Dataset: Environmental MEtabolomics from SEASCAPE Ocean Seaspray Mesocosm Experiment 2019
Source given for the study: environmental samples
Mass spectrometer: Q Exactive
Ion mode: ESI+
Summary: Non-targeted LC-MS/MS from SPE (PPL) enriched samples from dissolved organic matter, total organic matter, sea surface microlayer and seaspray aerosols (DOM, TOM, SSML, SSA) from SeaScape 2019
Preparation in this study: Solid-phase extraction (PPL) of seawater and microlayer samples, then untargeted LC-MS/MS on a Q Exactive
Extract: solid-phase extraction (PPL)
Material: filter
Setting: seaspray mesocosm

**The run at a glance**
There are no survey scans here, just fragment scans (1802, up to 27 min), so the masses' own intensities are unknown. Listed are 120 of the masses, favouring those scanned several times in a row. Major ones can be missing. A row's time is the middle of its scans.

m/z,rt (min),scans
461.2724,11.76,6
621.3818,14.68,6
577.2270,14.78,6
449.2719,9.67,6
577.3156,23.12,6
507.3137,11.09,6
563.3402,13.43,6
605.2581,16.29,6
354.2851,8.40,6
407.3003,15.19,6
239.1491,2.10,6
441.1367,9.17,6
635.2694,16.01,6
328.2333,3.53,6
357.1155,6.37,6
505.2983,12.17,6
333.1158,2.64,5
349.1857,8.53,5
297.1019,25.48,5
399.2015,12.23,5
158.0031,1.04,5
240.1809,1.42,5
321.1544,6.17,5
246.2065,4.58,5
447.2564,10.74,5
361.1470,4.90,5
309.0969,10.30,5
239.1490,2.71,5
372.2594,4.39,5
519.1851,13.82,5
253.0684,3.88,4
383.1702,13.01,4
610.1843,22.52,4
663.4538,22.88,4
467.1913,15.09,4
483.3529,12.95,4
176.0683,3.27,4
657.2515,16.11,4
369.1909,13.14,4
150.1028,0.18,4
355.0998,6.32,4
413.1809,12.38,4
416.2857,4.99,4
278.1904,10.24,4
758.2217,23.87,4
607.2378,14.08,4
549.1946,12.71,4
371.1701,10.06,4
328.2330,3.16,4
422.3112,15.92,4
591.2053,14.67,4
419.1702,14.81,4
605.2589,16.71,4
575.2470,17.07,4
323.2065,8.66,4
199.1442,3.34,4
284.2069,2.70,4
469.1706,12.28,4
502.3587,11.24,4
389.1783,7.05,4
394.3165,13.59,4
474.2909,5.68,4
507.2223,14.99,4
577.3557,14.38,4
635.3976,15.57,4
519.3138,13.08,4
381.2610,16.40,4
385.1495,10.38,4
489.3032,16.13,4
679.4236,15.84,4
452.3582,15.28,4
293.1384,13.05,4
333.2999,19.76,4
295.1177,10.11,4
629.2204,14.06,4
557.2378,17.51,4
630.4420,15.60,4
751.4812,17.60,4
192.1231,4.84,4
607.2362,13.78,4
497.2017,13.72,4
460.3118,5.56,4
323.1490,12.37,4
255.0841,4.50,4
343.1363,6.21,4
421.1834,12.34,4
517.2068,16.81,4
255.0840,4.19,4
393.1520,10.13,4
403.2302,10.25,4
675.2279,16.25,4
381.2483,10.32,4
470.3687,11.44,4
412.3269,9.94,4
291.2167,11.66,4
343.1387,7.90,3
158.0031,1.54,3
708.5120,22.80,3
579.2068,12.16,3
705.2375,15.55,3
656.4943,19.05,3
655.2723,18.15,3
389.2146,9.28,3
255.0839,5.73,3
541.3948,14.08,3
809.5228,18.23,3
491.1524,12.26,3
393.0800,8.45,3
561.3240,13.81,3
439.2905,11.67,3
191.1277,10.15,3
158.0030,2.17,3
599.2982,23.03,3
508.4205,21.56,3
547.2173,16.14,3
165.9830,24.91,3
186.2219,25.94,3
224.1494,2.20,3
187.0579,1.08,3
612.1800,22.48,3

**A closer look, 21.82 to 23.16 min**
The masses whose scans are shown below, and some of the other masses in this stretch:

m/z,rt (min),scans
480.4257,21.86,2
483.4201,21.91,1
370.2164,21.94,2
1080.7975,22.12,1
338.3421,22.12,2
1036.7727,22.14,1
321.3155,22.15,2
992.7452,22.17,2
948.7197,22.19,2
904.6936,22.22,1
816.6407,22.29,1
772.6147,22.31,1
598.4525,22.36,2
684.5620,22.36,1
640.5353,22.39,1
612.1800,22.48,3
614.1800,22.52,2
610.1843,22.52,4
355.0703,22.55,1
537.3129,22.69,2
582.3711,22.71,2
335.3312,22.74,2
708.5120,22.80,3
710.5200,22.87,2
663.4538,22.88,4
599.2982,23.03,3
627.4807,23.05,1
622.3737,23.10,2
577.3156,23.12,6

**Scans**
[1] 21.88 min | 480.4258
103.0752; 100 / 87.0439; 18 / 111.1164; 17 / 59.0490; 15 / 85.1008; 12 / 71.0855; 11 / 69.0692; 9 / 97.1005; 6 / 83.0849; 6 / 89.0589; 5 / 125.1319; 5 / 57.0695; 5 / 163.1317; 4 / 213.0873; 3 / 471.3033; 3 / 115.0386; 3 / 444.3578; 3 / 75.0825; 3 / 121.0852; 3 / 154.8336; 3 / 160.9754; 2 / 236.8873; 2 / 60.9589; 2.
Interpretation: Best ion formula, uncertain: C26H58NO6+.
Peak assignments: m/z 125.1319 C9H17+; m/z 111.1164 C8H15+; m/z 103.0752 C5H11O2+; m/z 97.1005 C7H13+; m/z 87.0439 C4H7O2+; m/z 85.1008 C6H13+; m/z 83.0849 C6H11+; m/z 71.0855 C5H11+; m/z 69.0692 C5H9+; m/z 59.0490 C3H7O+; m/z 57.0695 C4H9+

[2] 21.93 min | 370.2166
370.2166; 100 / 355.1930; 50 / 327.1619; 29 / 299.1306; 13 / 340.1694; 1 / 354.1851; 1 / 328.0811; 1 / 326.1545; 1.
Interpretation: Best ion formula, uncertain: C26H28NO+.
Peak assignments: m/z 370.2166 precursor; m/z 355.1930 C25H25NO+•; m/z 327.1619 C23H21NO+•; m/z 299.1306 C21H17NO+•

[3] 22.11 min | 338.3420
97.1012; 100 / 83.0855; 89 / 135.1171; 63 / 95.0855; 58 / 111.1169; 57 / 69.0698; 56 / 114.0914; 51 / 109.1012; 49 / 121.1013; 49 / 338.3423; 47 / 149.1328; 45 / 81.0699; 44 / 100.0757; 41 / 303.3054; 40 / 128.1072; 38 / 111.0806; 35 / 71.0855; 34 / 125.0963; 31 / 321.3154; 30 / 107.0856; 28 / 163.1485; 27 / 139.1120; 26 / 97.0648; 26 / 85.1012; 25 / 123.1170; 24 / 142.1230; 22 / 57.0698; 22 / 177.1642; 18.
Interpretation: C22H44NO+; most likely C22H43NO as [M+H]+. No structure assigned. Likely class: Fatty Acyls.
Peak assignments: m/z 338.3423 precursor; m/z 321.3154 C22H41O+ loss of NH3; m/z 303.3054 C22H39+ loss of H2O + NH3; m/z 177.1642 C13H21+; m/z 163.1485 C12H19+; m/z 149.1328 C11H17+; m/z 142.1230 C8H16NO+; m/z 139.1120 C9H15O+; m/z 135.1171 C10H15+; m/z 128.1072 C7H14NO+; m/z 125.0963 C8H13O+; m/z 123.1170 C9H15+; m/z 121.1013 C9H13+; m/z 114.0914 C6H12NO+; m/z 111.1169 C8H15+; m/z 111.0806 C7H11O+; m/z 109.1012 C8H13+; m/z 107.0856 C8H11+; m/z 100.0757 C5H10NO+; m/z 97.1012 C7H13+; m/z 97.0648 C6H9O+; m/z 95.0855 C7H11+; m/z 85.1012 C6H13+; m/z 83.0855 C6H11+; m/z 81.0699 C6H9+; m/z 71.0855 C5H11+; m/z 69.0698 C5H9+; m/z 57.0698 C4H9+

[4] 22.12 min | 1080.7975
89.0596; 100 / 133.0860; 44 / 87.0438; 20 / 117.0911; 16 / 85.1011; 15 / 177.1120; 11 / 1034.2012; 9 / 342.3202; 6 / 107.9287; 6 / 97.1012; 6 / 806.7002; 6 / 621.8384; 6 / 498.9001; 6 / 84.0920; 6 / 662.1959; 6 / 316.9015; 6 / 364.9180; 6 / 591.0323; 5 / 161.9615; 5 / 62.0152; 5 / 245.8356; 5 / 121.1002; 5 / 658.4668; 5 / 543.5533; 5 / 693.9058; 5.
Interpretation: C54H114NO19+; most likely C54H110O19 as [M+NH4]+. No structure assigned. Likely class: Organooxygen compounds.
Candidates for C54H110O19 [M+NH4]+, with the chance of each: CCCCCCCCCCCCCCCCCCOCCOCCOCCOCCOCCOCCOCCOCCOCCOCCOCCOCCOCCOCCOCCOCCOCCOCCO 0.48; not listed 0.52
Peak assignments: m/z 177.1120 C8H17O4+; m/z 133.0860 C6H13O3+; m/z 121.1002 C9H13+; m/z 117.0911 C6H13O2+; m/z 97.1012 C7H13+; m/z 89.0596 C4H9O2+; m/z 87.0438 C4H7O2+; m/z 85.1011 C6H13+

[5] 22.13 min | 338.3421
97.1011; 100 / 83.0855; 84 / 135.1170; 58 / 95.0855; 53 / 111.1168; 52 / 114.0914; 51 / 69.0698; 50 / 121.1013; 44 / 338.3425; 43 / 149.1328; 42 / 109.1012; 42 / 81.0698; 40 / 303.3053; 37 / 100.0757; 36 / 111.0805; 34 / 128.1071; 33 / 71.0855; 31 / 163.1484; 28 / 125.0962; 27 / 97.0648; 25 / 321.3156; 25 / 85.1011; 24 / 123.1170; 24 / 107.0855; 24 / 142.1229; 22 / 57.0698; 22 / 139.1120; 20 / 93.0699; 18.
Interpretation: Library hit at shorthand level: FA 22:1 amide | C22H43NO | [M+H]+. Double-bond position and branching are not determined. Compound class: fatty acid amide.
Peak assignments: m/z 338.3425 precursor; m/z 321.3156 C22H41O+ loss of NH3; m/z 303.3053 C22H39+ loss of H2O + NH3; m/z 163.1484 C12H19+; m/z 149.1328 C11H17+; m/z 142.1229 C8H16NO+; m/z 139.1120 C9H15O+; m/z 135.1170 C10H15+; m/z 128.1071 C7H14NO+; m/z 125.0962 C8H13O+; m/z 123.1170 C9H15+; m/z 121.1013 C9H13+; m/z 114.0914 C6H12NO+; m/z 111.1168 C8H15+; m/z 111.0805 C7H11O+; m/z 109.1012 C8H13+; m/z 107.0855 C8H11+; m/z 100.0757 C5H10NO+; m/z 97.1011 C7H13+; m/z 97.0648 C6H9O+; m/z 95.0855 C7H11+; m/z 93.0699 C7H9+; m/z 85.1011 C6H13+; m/z 83.0855 C6H11+; m/z 81.0698 C6H9+; m/z 71.0855 C5H11+; m/z 69.0698 C5H9+; m/z 57.0698 C4H9+

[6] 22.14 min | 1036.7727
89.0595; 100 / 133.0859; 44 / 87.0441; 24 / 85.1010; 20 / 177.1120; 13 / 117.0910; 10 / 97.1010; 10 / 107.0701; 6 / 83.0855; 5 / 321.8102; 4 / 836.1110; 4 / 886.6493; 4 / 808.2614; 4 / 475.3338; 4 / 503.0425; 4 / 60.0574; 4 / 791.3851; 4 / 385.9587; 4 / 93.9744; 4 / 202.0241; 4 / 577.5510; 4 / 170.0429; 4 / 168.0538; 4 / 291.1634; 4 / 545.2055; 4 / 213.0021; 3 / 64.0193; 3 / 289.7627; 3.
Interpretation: C52H110NO18+; most likely C52H106O18 as [M+NH4]+. No structure assigned.
Candidates for C52H106O18 [M+NH4]+, with the chance of each: CCCCCCCCCCCCCCCCCCOCCOCCOCCOCCOCCOCCOCCOCCOCCOCCOCCOCCOCCOCCOCCOCCOCCO 0.48; not listed 0.52
Peak assignments: m/z 177.1120 C8H17O4+; m/z 133.0859 C6H13O3+; m/z 117.0910 C6H13O2+; m/z 107.0701 C4H11O3+; m/z 97.1010 C7H13+; m/z 89.0595 C4H9O2+; m/z 87.0441 C4H7O2+; m/z 85.1010 C6H13+; m/z 83.0855 C6H11+

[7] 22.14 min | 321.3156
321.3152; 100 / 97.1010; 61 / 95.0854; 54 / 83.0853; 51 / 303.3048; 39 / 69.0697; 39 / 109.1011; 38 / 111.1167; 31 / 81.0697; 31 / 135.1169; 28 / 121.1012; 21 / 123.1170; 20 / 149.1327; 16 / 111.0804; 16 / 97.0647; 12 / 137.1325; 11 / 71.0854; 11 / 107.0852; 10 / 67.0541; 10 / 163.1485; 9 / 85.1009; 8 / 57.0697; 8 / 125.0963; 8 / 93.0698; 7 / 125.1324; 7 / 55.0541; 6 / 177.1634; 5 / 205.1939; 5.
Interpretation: Comes out with scan 5, and the two masses fit one molecule, C22H43NO, as [M+H]+ there and [M+H-NH3]+ here. So this ion is probably C22H41O+.
Peak assignments: m/z 321.3152 precursor; m/z 303.3048 C22H39+ loss of H2O; m/z 177.1634 C13H21+; m/z 163.1485 C12H19+; m/z 149.1327 C11H17+; m/z 137.1325 C10H17+; m/z 135.1169 C10H15+; m/z 125.1324 C9H17+; m/z 125.0963 C8H13O+; m/z 123.1170 C9H15+; m/z 121.1012 C9H13+; m/z 111.1167 C8H15+; m/z 111.0804 C7H11O+; m/z 109.1011 C8H13+; m/z 107.0852 C8H11+; m/z 97.1010 C7H13+; m/z 97.0647 C6H9O+; m/z 95.0854 C7H11+; m/z 93.0698 C7H9+; m/z 85.1009 C6H13+; m/z 83.0853 C6H11+; m/z 81.0697 C6H9+; m/z 71.0854 C5H11+; m/z 69.0697 C5H9+; m/z 67.0541 C5H7+; m/z 57.0697 C4H9+; m/z 55.0541 C4H7+

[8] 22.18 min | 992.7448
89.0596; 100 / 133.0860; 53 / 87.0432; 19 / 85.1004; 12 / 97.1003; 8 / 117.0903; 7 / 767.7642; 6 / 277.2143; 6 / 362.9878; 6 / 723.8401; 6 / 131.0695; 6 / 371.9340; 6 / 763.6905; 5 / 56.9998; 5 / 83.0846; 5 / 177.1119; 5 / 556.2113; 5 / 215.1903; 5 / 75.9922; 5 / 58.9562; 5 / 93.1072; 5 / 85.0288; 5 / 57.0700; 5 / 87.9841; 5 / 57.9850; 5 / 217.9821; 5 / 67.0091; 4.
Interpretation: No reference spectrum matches. Formula: undetermined. Small ions: 133.0860 C6H13O3+, 89.0596 C4H9O2+. Possible markers: 133.0860 (polyethylene glycol unit), 89.0596 (polyethylene glycol unit).

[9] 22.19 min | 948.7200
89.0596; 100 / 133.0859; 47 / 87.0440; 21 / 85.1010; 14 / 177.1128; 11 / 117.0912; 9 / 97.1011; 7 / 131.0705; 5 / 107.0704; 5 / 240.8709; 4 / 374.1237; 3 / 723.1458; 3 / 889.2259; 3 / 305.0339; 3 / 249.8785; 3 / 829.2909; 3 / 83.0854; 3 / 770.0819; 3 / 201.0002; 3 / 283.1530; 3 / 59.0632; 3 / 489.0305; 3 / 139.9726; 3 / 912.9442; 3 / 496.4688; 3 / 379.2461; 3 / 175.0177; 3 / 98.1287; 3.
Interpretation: C48H102NO16+; most likely C48H98O16 as [M+NH4]+. No structure assigned.
Candidates for C48H98O16 [M+NH4]+, with the chance of each: CCCCCCCCCCCCCCCCCCOCCOCCOCCOCCOCCOCCOCCOCCOCCOCCOCCOCCOCCOCCOCCO 0.48; not listed 0.52
Peak assignments: m/z 177.1128 C8H17O4+; m/z 133.0859 C6H13O3+; m/z 131.0705 C6H11O3+; m/z 117.0912 C6H13O2+; m/z 107.0704 C4H11O3+; m/z 97.1011 C7H13+; m/z 89.0596 C4H9O2+; m/z 87.0440 C4H7O2+; m/z 85.1010 C6H13+

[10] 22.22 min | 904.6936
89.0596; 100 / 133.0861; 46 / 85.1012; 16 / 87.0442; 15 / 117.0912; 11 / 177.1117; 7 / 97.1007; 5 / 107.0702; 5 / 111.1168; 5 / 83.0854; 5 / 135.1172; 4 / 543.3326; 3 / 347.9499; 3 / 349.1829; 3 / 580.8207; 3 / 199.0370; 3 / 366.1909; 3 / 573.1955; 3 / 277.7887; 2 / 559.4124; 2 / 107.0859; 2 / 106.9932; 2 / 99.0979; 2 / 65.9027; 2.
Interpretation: C46H98NO15+; most likely C46H94O15 as [M+NH4]+. No structure assigned. Likely class: Organooxygen compounds.
Candidates for C46H94O15 [M+NH4]+, with the chance of each: CCCCCCCCCCCCCCCCCCOCCOCCOCCOCCOCCOCCOCCOCCOCCOCCOCCOCCOCCOCCO 0.48; not listed 0.52
Peak assignments: m/z 177.1117 C8H17O4+; m/z 135.1172 C10H15+; m/z 133.0861 C6H13O3+; m/z 117.0912 C6H13O2+; m/z 111.1168 C8H15+; m/z 107.0702 C4H11O3+; m/z 97.1007 C7H13+; m/z 89.0596 C4H9O2+; m/z 87.0442 C4H7O2+; m/z 85.1012 C6H13+; m/z 83.0854 C6H11+

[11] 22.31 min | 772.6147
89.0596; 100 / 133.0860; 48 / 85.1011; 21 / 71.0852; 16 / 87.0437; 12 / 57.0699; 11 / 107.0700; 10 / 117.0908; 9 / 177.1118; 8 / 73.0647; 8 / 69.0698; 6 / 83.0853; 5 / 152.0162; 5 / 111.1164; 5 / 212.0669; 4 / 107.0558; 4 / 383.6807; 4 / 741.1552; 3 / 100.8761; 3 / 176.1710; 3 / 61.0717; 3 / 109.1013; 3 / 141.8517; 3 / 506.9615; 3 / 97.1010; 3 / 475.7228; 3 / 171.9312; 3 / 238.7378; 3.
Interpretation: [M+NH4]+ of C40H82O12; a weak lead is CCCCCCCCCCCCCCCCCCOCCOCCOCCOCCOCCOCCOCCOCCOCCOCCOCCO or something close to it.
Peak assignments: m/z 177.1118 C8H17O4+; m/z 133.0860 C6H13O3+; m/z 117.0908 C6H13O2+; m/z 111.1164 C8H15+; m/z 107.0700 C4H11O3+; m/z 89.0596 C4H9O2+; m/z 87.0437 C4H7O2+; m/z 85.1011 C6H13+; m/z 83.0853 C6H11+; m/z 73.0647 C4H9O+; m/z 71.0852 C5H11+; m/z 69.0698 C5H9+; m/z 57.0699 C4H9+

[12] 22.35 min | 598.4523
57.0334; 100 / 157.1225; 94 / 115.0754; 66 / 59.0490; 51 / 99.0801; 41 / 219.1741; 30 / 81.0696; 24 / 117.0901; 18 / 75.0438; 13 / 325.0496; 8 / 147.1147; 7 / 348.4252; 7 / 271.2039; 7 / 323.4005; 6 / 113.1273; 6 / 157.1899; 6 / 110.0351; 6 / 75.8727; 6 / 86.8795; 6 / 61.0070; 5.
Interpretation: C30H64NO10+; most likely C30H60O10 as [M+NH4]+. No structure assigned. Likely class: Organooxygen compounds.
Candidates for C30H60O10 [M+NH4]+, with the chance of each: C=CCOCC(C)OCC(C)OCC(C)OCC(C)OCC(C)OCC(C)OCC(C)OCC(C)OCC(C)O (in silico) 0.18; C=CCOC(C)COC(C)COC(C)COC(C)COC(C)COC(C)COC(C)COC(C)COC(C)CO (in silico) 0.05; not listed 0.77
Peak assignments: m/z 219.1741 C15H23O+; m/z 157.1225 C9H17O2+; m/z 117.0901 C6H13O2+; m/z 115.0754 C6H11O2+; m/z 99.0801 C6H11O+; m/z 81.0696 C6H9+; m/z 75.0438 C3H7O2+; m/z 59.0490 C3H7O+; m/z 57.0334 C3H5O+

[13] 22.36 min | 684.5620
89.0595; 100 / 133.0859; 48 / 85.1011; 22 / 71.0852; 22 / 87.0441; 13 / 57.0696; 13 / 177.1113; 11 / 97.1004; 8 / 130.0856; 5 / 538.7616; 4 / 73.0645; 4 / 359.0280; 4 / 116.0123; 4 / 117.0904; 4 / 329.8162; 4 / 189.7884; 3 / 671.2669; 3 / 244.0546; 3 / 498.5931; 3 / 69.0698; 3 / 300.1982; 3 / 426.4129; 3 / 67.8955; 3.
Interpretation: [M+NH4]+ of C36H74O10; a weak lead is CCCCCCCCCCCCCCCCCCOCCOCCOCCOCCOCCOCCOCCOCCOCCO or something close to it. Likely class: Organooxygen compounds.
Peak assignments: m/z 97.1004 C7H13+; m/z 87.0441 C4H7O2+; m/z 85.1011 C6H13+; m/z 73.0645 C4H9O+; m/z 71.0852 C5H11+; m/z 57.0696 C4H9+

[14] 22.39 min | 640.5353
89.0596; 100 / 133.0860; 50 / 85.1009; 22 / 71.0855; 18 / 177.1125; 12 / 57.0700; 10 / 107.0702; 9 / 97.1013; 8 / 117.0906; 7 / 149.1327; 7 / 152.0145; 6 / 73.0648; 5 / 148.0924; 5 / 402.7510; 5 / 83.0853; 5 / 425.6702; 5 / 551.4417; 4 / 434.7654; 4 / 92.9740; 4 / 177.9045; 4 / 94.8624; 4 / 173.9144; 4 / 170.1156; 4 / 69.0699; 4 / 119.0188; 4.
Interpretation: [M+NH4]+ of C34H70O9; a weak lead is CCCCCCCCCCCCCCCCCCOCCOCCOCCOCCOCCOCCOCCOCCO or something close to it.
Peak assignments: m/z 149.1327 C11H17+; m/z 117.0906 C6H13O2+; m/z 107.0702 C4H11O3+; m/z 97.1013 C7H13+; m/z 85.1009 C6H13+; m/z 83.0853 C6H11+; m/z 73.0648 C4H9O+; m/z 71.0855 C5H11+; m/z 69.0699 C5H9+; m/z 57.0700 C4H9+

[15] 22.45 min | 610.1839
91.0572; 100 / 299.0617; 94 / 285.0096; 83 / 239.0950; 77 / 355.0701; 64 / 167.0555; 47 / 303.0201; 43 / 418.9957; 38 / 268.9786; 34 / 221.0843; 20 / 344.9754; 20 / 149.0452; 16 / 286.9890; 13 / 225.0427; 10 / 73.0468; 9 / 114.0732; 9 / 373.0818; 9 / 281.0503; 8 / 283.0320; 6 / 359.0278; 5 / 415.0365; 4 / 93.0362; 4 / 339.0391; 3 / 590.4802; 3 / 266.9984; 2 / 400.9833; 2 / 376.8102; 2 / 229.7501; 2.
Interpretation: Reads as siloxane background ion.

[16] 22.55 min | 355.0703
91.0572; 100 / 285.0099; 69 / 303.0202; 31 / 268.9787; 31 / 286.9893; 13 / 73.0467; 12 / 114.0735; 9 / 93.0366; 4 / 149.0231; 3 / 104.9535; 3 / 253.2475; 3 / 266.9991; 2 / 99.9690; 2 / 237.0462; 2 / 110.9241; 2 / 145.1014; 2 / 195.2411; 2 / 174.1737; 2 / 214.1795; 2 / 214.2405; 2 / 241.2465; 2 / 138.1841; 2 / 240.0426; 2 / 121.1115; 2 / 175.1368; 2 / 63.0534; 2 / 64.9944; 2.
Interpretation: Reads as siloxane background ion.

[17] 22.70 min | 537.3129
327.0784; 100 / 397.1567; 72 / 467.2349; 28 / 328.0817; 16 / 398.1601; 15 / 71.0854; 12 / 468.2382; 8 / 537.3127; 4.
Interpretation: [M+H]+ of C33H45O4P; a weak lead is tris[4-(2-methylbutan-2-yl)phenyl] phosphate, CCC(C)(C)c1ccc(OP(=O)(Oc2ccc(C(C)(C)CC)cc2)Oc2ccc(C(C)(C)CC)cc2)cc1 or something close to it.
Candidates for C33H45O4P [M+H]+, with the chance of each: tris[4-(2-methylbutan-2-yl)phenyl] phosphate, CCC(C)(C)c1ccc(OP(=O)(Oc2ccc(C(C)(C)CC)cc2)Oc2ccc(C(C)(C)CC)cc2)cc1 0.42; tris[2-(2-methylbutan-2-yl)phenyl] phosphate, CCC(C)(C)c1ccccc1OP(=O)(Oc1ccccc1C(C)(C)CC)Oc1ccccc1C(C)(C)CC 0.10; not listed 0.48
Peak assignments: m/z 537.3127 precursor; m/z 467.2349 C28H36O4P+ loss of C5H10; m/z 397.1567 C23H26O4P+; m/z 327.0784 C18H16O4P+; m/z 71.0854 C5H11+

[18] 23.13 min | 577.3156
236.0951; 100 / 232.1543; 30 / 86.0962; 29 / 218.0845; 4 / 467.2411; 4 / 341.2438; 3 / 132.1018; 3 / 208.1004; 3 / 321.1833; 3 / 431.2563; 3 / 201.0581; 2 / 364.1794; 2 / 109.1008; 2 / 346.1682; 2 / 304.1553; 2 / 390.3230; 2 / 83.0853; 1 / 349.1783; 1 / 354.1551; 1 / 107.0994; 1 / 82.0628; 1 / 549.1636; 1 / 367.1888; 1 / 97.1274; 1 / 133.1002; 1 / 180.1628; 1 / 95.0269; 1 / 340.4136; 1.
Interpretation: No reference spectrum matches. Candidate ion formulas, none certain: C27H49N2O9S+ 0.13. Small ions: 86.0962 C5H12N+. Possible markers: 86.0962 (leucine or isoleucine immonium).

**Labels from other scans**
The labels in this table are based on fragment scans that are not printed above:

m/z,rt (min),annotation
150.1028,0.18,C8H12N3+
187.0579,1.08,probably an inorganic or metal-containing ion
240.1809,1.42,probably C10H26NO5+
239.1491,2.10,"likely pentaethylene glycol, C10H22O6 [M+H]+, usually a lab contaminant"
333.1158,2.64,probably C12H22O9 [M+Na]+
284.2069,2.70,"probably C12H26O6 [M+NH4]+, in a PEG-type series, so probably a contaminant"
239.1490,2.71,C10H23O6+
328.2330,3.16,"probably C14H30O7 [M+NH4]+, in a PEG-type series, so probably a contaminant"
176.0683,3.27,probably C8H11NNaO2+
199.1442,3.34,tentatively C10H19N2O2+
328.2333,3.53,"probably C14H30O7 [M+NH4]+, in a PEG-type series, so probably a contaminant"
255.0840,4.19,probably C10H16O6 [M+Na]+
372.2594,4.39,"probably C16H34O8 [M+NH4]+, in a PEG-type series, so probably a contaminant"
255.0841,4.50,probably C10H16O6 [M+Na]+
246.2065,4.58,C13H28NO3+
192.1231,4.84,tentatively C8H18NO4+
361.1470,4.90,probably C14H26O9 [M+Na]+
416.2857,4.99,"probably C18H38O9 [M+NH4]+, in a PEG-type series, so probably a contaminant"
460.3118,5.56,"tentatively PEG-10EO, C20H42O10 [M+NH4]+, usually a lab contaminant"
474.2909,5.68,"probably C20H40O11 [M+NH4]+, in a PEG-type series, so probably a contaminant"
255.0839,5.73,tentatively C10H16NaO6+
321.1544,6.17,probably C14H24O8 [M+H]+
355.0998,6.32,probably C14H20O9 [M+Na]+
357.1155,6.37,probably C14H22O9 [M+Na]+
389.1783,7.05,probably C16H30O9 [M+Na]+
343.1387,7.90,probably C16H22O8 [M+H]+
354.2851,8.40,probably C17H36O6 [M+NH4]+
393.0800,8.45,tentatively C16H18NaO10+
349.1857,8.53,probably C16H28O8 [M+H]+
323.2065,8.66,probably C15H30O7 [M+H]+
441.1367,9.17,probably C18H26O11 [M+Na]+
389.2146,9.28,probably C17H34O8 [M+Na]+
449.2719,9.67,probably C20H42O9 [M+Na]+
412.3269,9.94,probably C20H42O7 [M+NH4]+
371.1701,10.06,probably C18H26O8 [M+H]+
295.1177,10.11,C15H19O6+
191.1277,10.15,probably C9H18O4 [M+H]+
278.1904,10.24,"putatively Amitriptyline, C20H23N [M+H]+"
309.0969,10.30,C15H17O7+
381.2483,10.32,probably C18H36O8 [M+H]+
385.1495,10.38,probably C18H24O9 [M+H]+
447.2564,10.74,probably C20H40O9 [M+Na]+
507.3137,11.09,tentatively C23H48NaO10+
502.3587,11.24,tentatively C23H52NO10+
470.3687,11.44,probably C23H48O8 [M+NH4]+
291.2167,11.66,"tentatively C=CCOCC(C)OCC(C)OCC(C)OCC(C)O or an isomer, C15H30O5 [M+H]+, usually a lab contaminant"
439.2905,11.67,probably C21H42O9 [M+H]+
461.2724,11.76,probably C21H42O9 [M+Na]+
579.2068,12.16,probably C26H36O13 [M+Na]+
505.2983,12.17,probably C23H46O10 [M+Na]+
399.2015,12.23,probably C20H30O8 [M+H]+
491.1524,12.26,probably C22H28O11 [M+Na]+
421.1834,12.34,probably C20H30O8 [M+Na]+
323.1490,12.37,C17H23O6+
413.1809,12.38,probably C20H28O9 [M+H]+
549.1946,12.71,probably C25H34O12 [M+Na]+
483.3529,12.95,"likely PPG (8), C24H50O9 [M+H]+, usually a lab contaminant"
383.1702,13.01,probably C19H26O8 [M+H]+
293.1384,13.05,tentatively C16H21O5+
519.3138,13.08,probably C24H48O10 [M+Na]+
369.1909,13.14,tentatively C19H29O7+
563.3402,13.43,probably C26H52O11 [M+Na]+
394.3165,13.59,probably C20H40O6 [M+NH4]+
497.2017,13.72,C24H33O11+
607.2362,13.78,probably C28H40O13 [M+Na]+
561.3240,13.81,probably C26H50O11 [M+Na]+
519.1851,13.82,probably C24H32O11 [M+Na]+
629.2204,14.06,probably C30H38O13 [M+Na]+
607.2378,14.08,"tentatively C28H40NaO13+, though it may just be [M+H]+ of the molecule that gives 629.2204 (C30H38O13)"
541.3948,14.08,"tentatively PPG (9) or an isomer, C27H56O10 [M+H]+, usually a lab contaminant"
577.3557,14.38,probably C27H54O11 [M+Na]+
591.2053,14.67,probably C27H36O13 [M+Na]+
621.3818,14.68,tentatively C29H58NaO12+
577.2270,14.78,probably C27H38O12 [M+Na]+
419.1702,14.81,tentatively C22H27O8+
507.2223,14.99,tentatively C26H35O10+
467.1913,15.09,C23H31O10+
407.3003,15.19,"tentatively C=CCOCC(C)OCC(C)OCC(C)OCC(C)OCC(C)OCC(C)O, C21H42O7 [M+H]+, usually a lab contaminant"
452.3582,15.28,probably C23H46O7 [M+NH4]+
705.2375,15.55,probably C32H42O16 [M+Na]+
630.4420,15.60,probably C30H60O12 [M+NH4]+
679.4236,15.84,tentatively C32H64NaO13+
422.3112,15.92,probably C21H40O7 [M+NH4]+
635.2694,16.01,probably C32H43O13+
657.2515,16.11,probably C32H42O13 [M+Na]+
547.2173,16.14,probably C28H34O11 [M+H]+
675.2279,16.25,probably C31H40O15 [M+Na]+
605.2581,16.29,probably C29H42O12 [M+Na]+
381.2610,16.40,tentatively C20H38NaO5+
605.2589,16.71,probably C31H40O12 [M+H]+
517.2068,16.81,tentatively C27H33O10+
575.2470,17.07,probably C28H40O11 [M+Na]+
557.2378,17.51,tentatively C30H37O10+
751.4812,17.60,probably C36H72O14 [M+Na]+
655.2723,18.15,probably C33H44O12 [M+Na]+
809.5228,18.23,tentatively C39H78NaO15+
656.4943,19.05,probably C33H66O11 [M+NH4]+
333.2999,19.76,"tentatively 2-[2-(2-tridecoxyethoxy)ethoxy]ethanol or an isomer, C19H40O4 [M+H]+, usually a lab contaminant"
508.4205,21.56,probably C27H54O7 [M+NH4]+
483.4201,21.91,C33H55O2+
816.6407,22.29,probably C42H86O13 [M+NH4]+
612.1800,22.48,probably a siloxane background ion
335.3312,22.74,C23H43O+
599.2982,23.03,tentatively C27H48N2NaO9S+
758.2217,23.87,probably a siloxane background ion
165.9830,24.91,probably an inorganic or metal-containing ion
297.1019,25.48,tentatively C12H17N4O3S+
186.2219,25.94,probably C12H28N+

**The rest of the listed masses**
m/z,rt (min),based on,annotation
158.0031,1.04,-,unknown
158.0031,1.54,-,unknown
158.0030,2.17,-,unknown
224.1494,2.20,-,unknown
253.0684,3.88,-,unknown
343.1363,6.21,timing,probably [M+Na]+ of the molecule that gives 321.1544 (C14H24O8)
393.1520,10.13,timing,probably [M+Na]+ of the molecule that gives 371.1701 (C18H26O8)
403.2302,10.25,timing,probably [M+Na]+ of the molecule that gives 381.2483 (C18H36O8)
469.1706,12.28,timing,probably [M+H]+ of the molecule that gives 491.1524 (C22H28O11)
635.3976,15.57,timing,probably [M+Na]+ of the molecule that gives 630.4420 (C30H60O12)
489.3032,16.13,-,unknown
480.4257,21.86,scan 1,tentatively C26H58NO6+
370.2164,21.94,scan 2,tentatively C26H28NO+
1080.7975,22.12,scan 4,probably C54H110O19 [M+NH4]+
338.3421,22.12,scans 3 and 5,"putatively FA 22:1 amide, C22H43NO [M+H]+, usually a lab contaminant"
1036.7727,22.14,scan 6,probably C52H106O18 [M+NH4]+
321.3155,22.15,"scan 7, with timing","probably [M+H-NH3]+ of the molecule that gives 338.3421 (putatively FA 22:1 amide), usually a lab contaminant"
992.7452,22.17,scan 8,unknown
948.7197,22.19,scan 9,probably C48H98O16 [M+NH4]+
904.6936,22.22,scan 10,probably C46H94O15 [M+NH4]+
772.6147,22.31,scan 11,"tentatively CCCCCCCCCCCCCCCCCCOCCOCCOCCOCCOCCOCCOCCOCCOCCOCCOCCO or an isomer, C40H82O12 [M+NH4]+, usually a lab contaminant"
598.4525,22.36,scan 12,probably C30H60O10 [M+NH4]+
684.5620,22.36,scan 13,"tentatively CCCCCCCCCCCCCCCCCCOCCOCCOCCOCCOCCOCCOCCOCCOCCO or an isomer, C36H74O10 [M+NH4]+, usually a lab contaminant"
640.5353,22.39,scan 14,"tentatively CCCCCCCCCCCCCCCCCCOCCOCCOCCOCCOCCOCCOCCOCCO or an isomer, C34H70O9 [M+NH4]+, usually a lab contaminant"
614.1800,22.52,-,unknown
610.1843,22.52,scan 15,probably a siloxane background ion
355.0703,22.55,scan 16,probably a siloxane background ion
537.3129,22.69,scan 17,"tentatively tris[4-(2-methylbutan-2-yl)phenyl] phosphate or an isomer, C33H45O4P [M+H]+, usually a lab contaminant"
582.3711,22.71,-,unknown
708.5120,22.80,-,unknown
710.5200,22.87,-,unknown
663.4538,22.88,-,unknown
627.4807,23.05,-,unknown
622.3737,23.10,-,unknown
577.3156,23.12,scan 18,unknown

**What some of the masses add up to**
- At 6.17 min, 2 masses probably come from one molecule, C14H24O8: 321.1544 [M+H]+ and 343.1363 [M+Na]+.
- At 10.06 min, 2 masses probably come from one molecule, C18H26O8: 371.1701 [M+H]+ and 393.1520 [M+Na]+.
- At 10.32 min, 2 masses probably come from one molecule, C18H36O8: 381.2483 [M+H]+ and 403.2302 [M+Na]+.
- At 12.26 min, 2 masses probably come from one molecule, C22H28O11: 491.1524 [M+Na]+ and 469.1706 [M+H]+.
- At 15.60 min, 2 masses probably come from one molecule, C30H60O12: 630.4420 [M+NH4]+ and 635.3976 [M+Na]+.
- At 22.12 min, 2 masses probably come from one molecule, putatively FA 22:1 amide (C22H43NO), usually a lab contaminant: 338.3421 [M+H]+ and 321.3155 [M+H-NH3]+.